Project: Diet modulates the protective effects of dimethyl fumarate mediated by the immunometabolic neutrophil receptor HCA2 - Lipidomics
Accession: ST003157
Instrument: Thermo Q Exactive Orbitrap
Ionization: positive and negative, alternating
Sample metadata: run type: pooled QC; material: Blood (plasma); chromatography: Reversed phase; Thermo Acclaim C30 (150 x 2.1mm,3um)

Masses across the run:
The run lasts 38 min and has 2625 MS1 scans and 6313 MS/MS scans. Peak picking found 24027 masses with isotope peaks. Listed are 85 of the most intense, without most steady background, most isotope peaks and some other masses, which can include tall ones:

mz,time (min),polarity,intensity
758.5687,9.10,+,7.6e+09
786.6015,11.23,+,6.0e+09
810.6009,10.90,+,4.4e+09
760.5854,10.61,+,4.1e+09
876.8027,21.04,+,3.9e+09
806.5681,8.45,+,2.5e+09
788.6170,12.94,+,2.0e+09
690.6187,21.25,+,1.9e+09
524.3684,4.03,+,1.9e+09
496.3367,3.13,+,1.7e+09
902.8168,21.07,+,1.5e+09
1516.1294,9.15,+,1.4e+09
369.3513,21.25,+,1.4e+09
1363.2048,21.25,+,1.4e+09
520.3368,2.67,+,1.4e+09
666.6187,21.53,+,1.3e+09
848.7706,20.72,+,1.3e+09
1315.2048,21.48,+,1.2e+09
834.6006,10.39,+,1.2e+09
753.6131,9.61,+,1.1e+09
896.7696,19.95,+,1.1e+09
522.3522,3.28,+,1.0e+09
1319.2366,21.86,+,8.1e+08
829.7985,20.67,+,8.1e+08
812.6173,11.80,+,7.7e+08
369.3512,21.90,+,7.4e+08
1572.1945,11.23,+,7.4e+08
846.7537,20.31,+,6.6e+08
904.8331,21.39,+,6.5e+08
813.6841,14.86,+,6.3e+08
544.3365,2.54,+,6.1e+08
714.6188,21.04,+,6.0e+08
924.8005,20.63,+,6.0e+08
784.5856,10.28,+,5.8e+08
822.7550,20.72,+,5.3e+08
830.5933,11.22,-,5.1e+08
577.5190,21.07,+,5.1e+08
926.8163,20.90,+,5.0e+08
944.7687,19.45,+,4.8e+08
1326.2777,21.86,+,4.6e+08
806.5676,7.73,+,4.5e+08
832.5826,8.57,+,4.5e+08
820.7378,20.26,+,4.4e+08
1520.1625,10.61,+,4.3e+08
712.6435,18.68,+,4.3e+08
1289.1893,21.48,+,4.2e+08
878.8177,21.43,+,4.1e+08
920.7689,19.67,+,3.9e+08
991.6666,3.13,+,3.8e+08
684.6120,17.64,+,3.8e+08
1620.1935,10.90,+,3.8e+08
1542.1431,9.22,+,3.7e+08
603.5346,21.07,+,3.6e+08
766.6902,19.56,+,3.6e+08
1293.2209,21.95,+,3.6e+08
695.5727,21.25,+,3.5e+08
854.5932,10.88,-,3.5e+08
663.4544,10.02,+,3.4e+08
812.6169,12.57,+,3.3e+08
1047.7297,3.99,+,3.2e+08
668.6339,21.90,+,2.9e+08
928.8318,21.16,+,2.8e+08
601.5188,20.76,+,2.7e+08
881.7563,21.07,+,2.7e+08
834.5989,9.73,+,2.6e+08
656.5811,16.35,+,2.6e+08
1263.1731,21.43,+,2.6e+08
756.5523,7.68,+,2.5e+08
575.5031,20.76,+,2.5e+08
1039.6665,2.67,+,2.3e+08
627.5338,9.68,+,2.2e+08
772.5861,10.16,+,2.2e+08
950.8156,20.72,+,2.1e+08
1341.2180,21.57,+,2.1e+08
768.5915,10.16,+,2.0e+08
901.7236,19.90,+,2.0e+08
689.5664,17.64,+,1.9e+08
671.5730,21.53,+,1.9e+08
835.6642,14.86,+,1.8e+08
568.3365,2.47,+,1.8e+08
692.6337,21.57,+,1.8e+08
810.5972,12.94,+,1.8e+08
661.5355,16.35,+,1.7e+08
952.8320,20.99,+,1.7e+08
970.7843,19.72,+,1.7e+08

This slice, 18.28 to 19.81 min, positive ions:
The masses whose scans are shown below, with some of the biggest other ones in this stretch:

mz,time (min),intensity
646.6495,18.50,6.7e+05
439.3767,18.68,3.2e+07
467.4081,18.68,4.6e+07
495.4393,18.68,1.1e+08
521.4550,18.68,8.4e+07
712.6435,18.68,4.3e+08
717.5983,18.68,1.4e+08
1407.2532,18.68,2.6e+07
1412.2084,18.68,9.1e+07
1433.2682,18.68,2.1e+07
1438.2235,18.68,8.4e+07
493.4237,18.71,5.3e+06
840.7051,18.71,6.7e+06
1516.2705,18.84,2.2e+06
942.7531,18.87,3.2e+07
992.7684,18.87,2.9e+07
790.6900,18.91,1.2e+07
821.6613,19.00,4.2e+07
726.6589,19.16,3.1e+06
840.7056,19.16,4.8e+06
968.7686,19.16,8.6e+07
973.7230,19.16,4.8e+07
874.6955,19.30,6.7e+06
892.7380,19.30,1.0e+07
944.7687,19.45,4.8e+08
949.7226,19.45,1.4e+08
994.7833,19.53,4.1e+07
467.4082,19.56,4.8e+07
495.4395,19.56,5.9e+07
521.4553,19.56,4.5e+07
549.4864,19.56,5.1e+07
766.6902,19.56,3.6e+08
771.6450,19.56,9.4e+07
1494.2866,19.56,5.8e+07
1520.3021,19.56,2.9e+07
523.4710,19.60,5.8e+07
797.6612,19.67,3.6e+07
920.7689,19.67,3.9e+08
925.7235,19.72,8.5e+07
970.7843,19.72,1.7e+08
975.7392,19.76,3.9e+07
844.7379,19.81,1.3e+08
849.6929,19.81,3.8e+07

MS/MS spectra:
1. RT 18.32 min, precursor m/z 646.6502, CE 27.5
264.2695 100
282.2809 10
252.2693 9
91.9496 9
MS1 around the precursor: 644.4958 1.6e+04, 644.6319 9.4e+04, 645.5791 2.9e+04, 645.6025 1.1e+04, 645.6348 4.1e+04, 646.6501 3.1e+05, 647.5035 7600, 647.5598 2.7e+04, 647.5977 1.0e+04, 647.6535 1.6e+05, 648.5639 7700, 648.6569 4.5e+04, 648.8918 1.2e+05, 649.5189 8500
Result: Peaks explained: 282.2809 C18H36NO+, 264.2695 C18H34N+. Level 3: Cer 18:1;O2/25:0 | C43H85NO3 | [M+H-H2O]+. Double-bond positions are not determined.

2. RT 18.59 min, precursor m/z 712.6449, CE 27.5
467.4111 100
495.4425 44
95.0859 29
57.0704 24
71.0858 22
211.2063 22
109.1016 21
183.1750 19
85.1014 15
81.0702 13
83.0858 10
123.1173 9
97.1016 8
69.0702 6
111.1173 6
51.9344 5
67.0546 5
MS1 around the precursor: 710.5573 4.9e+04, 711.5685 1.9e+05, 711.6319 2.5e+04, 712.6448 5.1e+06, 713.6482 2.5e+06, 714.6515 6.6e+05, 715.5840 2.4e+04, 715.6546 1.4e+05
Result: Fragment formulas: 495.4425 C31H59O4+, 467.4111 C29H55O4+. triacylglycerol; TG 40:0; C43H82O6; [M+NH4]+.

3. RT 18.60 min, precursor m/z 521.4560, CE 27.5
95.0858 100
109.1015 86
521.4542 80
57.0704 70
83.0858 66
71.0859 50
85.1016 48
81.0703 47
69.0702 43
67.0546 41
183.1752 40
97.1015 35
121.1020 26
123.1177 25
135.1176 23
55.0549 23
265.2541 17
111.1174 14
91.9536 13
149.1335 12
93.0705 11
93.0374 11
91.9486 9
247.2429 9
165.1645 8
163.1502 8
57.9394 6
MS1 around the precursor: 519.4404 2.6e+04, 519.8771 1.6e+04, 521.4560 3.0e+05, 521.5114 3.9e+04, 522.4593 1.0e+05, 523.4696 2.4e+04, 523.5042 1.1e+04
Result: Peaks explained: 109.1015 C8H13+, 95.0858 C7H11+, 57.0704 C4H9+. Likely formula C33H62O5 ([M+H-H2O]+, ion C33H61O4+). Estimated probability 0.97. Class: Glycerolipids.

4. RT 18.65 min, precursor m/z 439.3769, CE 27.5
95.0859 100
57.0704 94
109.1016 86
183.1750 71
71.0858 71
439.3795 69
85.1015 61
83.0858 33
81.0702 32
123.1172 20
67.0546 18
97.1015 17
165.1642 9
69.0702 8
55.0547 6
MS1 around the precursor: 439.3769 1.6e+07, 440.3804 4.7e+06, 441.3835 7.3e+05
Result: Fragment formulas: 109.1016 C8H13+, 95.0859 C7H11+, 57.0704 C4H9+. The ion is C27H51O4+. Estimated probability 0.99.

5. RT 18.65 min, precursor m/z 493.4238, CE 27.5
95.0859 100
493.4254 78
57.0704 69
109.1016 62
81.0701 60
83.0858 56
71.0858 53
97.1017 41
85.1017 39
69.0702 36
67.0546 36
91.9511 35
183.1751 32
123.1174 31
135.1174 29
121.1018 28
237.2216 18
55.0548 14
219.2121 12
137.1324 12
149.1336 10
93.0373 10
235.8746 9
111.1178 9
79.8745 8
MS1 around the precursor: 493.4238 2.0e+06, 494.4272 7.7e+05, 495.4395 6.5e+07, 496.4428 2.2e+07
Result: Assigned product ions: 109.1016 C8H13+, 95.0859 C7H11+, 83.0858 C6H11+, 81.0701 C6H9+, 71.0858 C5H11+, 57.0704 C4H9+. Best ion formula, uncertain: C31H57O4+.

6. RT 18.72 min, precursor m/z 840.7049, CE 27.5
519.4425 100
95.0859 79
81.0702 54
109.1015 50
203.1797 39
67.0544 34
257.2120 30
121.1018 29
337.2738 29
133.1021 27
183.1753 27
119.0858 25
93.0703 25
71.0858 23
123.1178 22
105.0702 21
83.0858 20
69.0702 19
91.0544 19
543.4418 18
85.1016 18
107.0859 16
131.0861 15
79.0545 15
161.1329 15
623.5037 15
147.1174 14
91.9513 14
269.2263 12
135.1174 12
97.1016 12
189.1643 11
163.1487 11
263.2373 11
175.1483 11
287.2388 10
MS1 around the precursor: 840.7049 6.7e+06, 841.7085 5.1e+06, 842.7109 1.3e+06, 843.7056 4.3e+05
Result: Assigned ions: 519.4425 C33H59O4+, 109.1015 C8H13+, 95.0859 C7H11+, 81.0702 C6H9+. triacylglycerol; TG 50:6; C53H90O6; [M+NH4]+. Sum composition; the individual chains are not resolved.

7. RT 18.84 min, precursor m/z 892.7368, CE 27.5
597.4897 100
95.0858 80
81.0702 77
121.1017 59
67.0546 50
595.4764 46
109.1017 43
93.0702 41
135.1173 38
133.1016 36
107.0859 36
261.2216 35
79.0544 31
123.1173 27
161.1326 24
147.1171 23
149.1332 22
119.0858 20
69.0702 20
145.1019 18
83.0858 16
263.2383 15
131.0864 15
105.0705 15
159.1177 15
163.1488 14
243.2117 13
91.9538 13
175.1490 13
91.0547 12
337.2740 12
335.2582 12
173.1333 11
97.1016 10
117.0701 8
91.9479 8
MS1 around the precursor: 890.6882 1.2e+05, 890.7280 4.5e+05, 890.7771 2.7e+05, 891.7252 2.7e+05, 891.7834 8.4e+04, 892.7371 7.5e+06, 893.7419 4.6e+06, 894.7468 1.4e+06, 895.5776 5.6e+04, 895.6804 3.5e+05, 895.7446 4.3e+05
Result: Fragment formulas: 597.4897 C39H65O4+, 595.4764 C39H63O4+, 121.1017 C9H13+, 95.0858 C7H11+, 81.0702 C6H9+, 67.0546 C5H7+. Lipid: TG 54:8 (C57H94O6, [M+NH4]+).

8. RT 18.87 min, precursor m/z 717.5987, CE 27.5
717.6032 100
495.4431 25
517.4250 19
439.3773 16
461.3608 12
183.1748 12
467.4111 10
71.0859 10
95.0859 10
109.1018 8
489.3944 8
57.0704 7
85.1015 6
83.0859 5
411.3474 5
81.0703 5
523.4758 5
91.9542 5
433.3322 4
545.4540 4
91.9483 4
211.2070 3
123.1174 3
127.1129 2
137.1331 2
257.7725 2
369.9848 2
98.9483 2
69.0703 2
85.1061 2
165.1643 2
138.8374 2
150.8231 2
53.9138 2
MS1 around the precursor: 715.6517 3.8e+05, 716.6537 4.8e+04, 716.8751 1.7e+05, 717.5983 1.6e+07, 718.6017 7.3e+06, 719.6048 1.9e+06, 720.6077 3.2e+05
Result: This mass peaks at the same time as that of scan 2, and together they fit one molecule, C43H82O6, as [M+NH4]+ there and [M+Na]+ here. That would make the ion C43H82NaO6+.

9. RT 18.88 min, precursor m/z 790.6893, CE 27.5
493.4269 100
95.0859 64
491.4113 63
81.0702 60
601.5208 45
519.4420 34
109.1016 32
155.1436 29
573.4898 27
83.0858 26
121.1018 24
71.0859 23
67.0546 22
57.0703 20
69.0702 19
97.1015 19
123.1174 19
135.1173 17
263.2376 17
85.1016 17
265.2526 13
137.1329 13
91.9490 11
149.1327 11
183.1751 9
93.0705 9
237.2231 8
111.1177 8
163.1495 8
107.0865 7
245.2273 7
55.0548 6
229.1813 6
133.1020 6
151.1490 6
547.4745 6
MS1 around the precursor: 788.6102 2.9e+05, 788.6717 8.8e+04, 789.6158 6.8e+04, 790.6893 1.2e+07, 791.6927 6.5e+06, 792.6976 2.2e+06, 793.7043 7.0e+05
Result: Assigned product ions: 601.5208 C39H69O4+, 519.4420 C33H59O4+, 493.4269 C31H57O4+, 491.4113 C31H55O4+, 95.0859 C7H11+, 81.0702 C6H9+. Level 3: TG 46:3 | C49H88O6 | [M+NH4]+. Only the total of carbons and double bonds is known.

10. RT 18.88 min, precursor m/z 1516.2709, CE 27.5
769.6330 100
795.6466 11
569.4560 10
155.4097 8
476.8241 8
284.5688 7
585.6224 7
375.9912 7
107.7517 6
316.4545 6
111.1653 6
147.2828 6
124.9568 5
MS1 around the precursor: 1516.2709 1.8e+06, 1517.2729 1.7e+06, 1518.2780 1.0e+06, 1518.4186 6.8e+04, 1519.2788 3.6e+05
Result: Best ion formula, uncertain: C94H172NaO12+. This ion alone may not settle the call. Much of the strong signal is not assigned to this ion.

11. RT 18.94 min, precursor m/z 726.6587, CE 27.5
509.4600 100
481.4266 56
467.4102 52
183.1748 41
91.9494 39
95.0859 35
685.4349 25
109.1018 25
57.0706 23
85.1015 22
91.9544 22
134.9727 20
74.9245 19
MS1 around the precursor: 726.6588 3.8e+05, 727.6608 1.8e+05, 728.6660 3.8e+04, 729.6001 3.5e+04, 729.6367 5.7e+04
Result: Fragment formulas: 509.4600 C32H61O4+, 481.4266 C30H57O4+, 467.4102 C29H55O4+, 183.1748 C12H23O+, 109.1018 C8H13+, 95.0859 C7H11+. triacylglycerol; TG 41:0; C44H84O6; [M+NH4]+. Only the total of carbons and double bonds is known.

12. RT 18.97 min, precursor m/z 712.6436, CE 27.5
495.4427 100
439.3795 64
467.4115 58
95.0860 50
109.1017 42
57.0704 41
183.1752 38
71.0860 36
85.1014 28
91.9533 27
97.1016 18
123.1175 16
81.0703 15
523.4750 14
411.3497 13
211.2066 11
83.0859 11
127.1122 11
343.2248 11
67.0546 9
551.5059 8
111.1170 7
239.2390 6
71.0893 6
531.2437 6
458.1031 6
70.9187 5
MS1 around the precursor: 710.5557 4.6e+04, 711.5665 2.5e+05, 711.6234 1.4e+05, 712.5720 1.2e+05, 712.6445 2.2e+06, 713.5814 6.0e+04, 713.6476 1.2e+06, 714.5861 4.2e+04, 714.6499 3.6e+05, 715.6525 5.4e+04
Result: Lipid: TG 40:0 (C43H82O6, [M+NH4]+).

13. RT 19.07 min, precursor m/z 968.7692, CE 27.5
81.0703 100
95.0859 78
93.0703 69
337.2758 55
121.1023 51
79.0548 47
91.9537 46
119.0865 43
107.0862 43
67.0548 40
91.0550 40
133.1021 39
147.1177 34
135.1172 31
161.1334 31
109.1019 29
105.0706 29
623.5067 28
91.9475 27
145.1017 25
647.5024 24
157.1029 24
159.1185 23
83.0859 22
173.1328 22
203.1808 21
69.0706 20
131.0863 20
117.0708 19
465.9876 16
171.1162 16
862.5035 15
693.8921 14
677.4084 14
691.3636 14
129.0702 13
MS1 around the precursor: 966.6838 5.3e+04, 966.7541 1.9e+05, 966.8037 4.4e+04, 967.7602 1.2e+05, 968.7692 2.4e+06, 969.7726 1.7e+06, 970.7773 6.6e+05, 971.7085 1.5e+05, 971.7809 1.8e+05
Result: Assigned ions: 95.0859 C7H11+, 81.0703 C6H9+. Lipid: TG 60:12 (C63H98O6, [M+NH4]+). Only the total of carbons and double bonds is known.

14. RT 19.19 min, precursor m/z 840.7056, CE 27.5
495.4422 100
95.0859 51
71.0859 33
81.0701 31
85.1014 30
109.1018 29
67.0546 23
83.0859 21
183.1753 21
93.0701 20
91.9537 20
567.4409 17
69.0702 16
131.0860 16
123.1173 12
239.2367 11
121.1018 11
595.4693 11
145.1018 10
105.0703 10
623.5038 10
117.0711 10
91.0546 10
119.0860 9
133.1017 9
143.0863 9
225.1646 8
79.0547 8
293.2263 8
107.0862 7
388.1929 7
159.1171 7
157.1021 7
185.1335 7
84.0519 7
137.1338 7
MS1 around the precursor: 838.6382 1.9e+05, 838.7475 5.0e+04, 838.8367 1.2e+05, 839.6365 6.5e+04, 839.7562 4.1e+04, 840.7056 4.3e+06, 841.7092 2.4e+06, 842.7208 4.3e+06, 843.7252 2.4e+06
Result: Assigned ions: 495.4422 C31H59O4+, 95.0859 C7H11+. Lipid: TG 50:6 (C53H90O6, [M+NH4]+). Sum composition; the individual chains are not resolved.

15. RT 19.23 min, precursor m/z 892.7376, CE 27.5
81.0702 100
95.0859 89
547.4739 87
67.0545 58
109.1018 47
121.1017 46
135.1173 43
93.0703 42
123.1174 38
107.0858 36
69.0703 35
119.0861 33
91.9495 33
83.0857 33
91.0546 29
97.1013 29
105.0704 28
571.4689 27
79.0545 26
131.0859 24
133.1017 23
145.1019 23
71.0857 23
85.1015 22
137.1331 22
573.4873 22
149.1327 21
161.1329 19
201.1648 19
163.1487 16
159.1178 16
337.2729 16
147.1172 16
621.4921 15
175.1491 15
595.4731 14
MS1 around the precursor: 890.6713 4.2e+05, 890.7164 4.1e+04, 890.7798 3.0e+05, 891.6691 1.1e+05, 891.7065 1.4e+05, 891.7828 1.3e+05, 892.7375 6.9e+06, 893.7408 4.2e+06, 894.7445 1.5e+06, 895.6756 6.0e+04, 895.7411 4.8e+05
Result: Fragment formulas: 547.4739 C35H63O4+, 121.1017 C9H13+, 109.1018 C8H13+, 95.0859 C7H11+, 81.0702 C6H9+, 67.0545 C5H7+. Level 3: TG 54:8 | C57H94O6 | [M+NH4]+. Only the total of carbons and double bonds is known.

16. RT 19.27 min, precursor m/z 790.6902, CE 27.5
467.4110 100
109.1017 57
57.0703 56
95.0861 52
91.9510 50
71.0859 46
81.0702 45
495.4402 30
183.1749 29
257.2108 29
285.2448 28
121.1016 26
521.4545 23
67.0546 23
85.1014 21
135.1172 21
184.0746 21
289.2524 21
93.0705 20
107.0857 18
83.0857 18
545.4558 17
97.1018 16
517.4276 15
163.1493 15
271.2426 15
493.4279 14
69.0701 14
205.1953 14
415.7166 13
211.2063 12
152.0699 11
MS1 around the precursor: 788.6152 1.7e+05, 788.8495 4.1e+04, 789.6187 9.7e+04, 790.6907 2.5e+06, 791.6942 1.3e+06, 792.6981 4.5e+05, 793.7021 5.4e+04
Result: Assigned ions: 467.4110 C29H55O4+, 109.1017 C8H13+. Lipid: TG 46:3 (C49H88O6, [M+NH4]+). Only the total of carbons and double bonds is known.

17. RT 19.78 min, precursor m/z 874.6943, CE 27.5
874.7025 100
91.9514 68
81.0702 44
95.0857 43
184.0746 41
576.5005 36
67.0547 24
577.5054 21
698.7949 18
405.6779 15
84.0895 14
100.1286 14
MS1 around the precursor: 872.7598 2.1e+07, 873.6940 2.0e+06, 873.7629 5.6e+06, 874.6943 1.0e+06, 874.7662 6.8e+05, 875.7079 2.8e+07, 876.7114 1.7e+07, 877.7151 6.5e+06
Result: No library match. Formula: undetermined. By mass alone: 95.0857 C7H11+, 81.0702 C6H9+, 67.0547 C5H7+.

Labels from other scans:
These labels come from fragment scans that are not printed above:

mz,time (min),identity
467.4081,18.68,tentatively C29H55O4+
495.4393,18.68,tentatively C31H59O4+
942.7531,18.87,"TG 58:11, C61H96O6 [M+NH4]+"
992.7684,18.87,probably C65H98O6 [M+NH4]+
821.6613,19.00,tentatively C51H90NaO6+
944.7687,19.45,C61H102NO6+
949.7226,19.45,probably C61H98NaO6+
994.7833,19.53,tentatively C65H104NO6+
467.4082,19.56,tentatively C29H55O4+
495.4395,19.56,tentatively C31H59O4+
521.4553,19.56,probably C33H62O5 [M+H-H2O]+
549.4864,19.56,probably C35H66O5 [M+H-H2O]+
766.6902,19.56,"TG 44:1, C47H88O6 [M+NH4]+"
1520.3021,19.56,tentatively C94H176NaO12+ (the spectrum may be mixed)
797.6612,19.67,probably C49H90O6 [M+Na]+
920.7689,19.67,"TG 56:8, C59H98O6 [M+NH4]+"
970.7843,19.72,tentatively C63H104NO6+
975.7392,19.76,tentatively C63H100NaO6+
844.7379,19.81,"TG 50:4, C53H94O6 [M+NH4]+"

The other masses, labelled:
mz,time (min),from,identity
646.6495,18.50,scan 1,"Cer 18:1;O2/25:0, C43H85NO3 [M+H-H2O]+"
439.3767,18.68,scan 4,C27H51O4+
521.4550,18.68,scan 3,probably C33H62O5 [M+H-H2O]+
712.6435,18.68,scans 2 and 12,"TG 40:0, C43H82O6 [M+NH4]+"
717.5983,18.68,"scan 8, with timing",probably [M+Na]+ of the molecule that gives 712.6435 (TG 40:0)
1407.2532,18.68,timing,probably [2M+NH4]+ of the molecule that gives 712.6435 (TG 40:0)
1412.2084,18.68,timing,probably [2M+Na]+ of the molecule that gives 712.6435 (TG 40:0)
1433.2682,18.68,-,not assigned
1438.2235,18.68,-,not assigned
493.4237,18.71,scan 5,tentatively C31H57O4+
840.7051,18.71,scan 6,"TG 50:6, C53H90O6 [M+NH4]+"
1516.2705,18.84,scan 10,tentatively C94H172NaO12+ (the spectrum may be mixed)
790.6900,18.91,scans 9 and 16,"TG 46:3, C49H88O6 [M+NH4]+"
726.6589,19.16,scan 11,"TG 41:0, C44H84O6 [M+NH4]+"
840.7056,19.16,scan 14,"TG 50:6, C53H90O6 [M+NH4]+"
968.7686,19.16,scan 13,"TG 60:12, C63H98O6 [M+NH4]+"
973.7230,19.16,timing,probably [M+Na]+ of the molecule that gives 968.7686 (TG 60:12)
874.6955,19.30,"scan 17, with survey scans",probably an isotope peak of 873.6928
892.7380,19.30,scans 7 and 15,"TG 54:8, C57H94O6 [M+NH4]+"
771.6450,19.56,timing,probably [M+Na]+ of the molecule that gives 766.6902 (TG 44:1)
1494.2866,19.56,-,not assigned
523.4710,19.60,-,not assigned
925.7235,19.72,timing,probably [M+Na]+ of the molecule that gives 920.7689 (TG 56:8)
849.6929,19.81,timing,probably [M+Na]+ of the molecule that gives 844.7379 (TG 50:4)

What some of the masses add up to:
- At 18.68 min, 4 masses probably come from one molecule, TG 40:0 (C43H82O6): 712.6435 [M+NH4]+, 717.5983 [M+Na]+, 1412.2084 [2M+Na]+ and 1407.2532 [2M+NH4]+.
- At 19.16 min, 2 masses probably come from one molecule, TG 60:12 (C63H98O6): 968.7686 [M+NH4]+ and 973.7230 [M+Na]+.
- At 19.56 min, 2 masses probably come from one molecule, TG 44:1 (C47H88O6): 766.6902 [M+NH4]+ and 771.6450 [M+Na]+.
- At 19.67 min, 2 masses probably come from one molecule, TG 56:8 (C59H98O6): 920.7689 [M+NH4]+ and 925.7235 [M+Na]+.
- At 19.81 min, 2 masses probably come from one molecule, TG 50:4 (C53H94O6): 844.7379 [M+NH4]+ and 849.6929 [M+Na]+.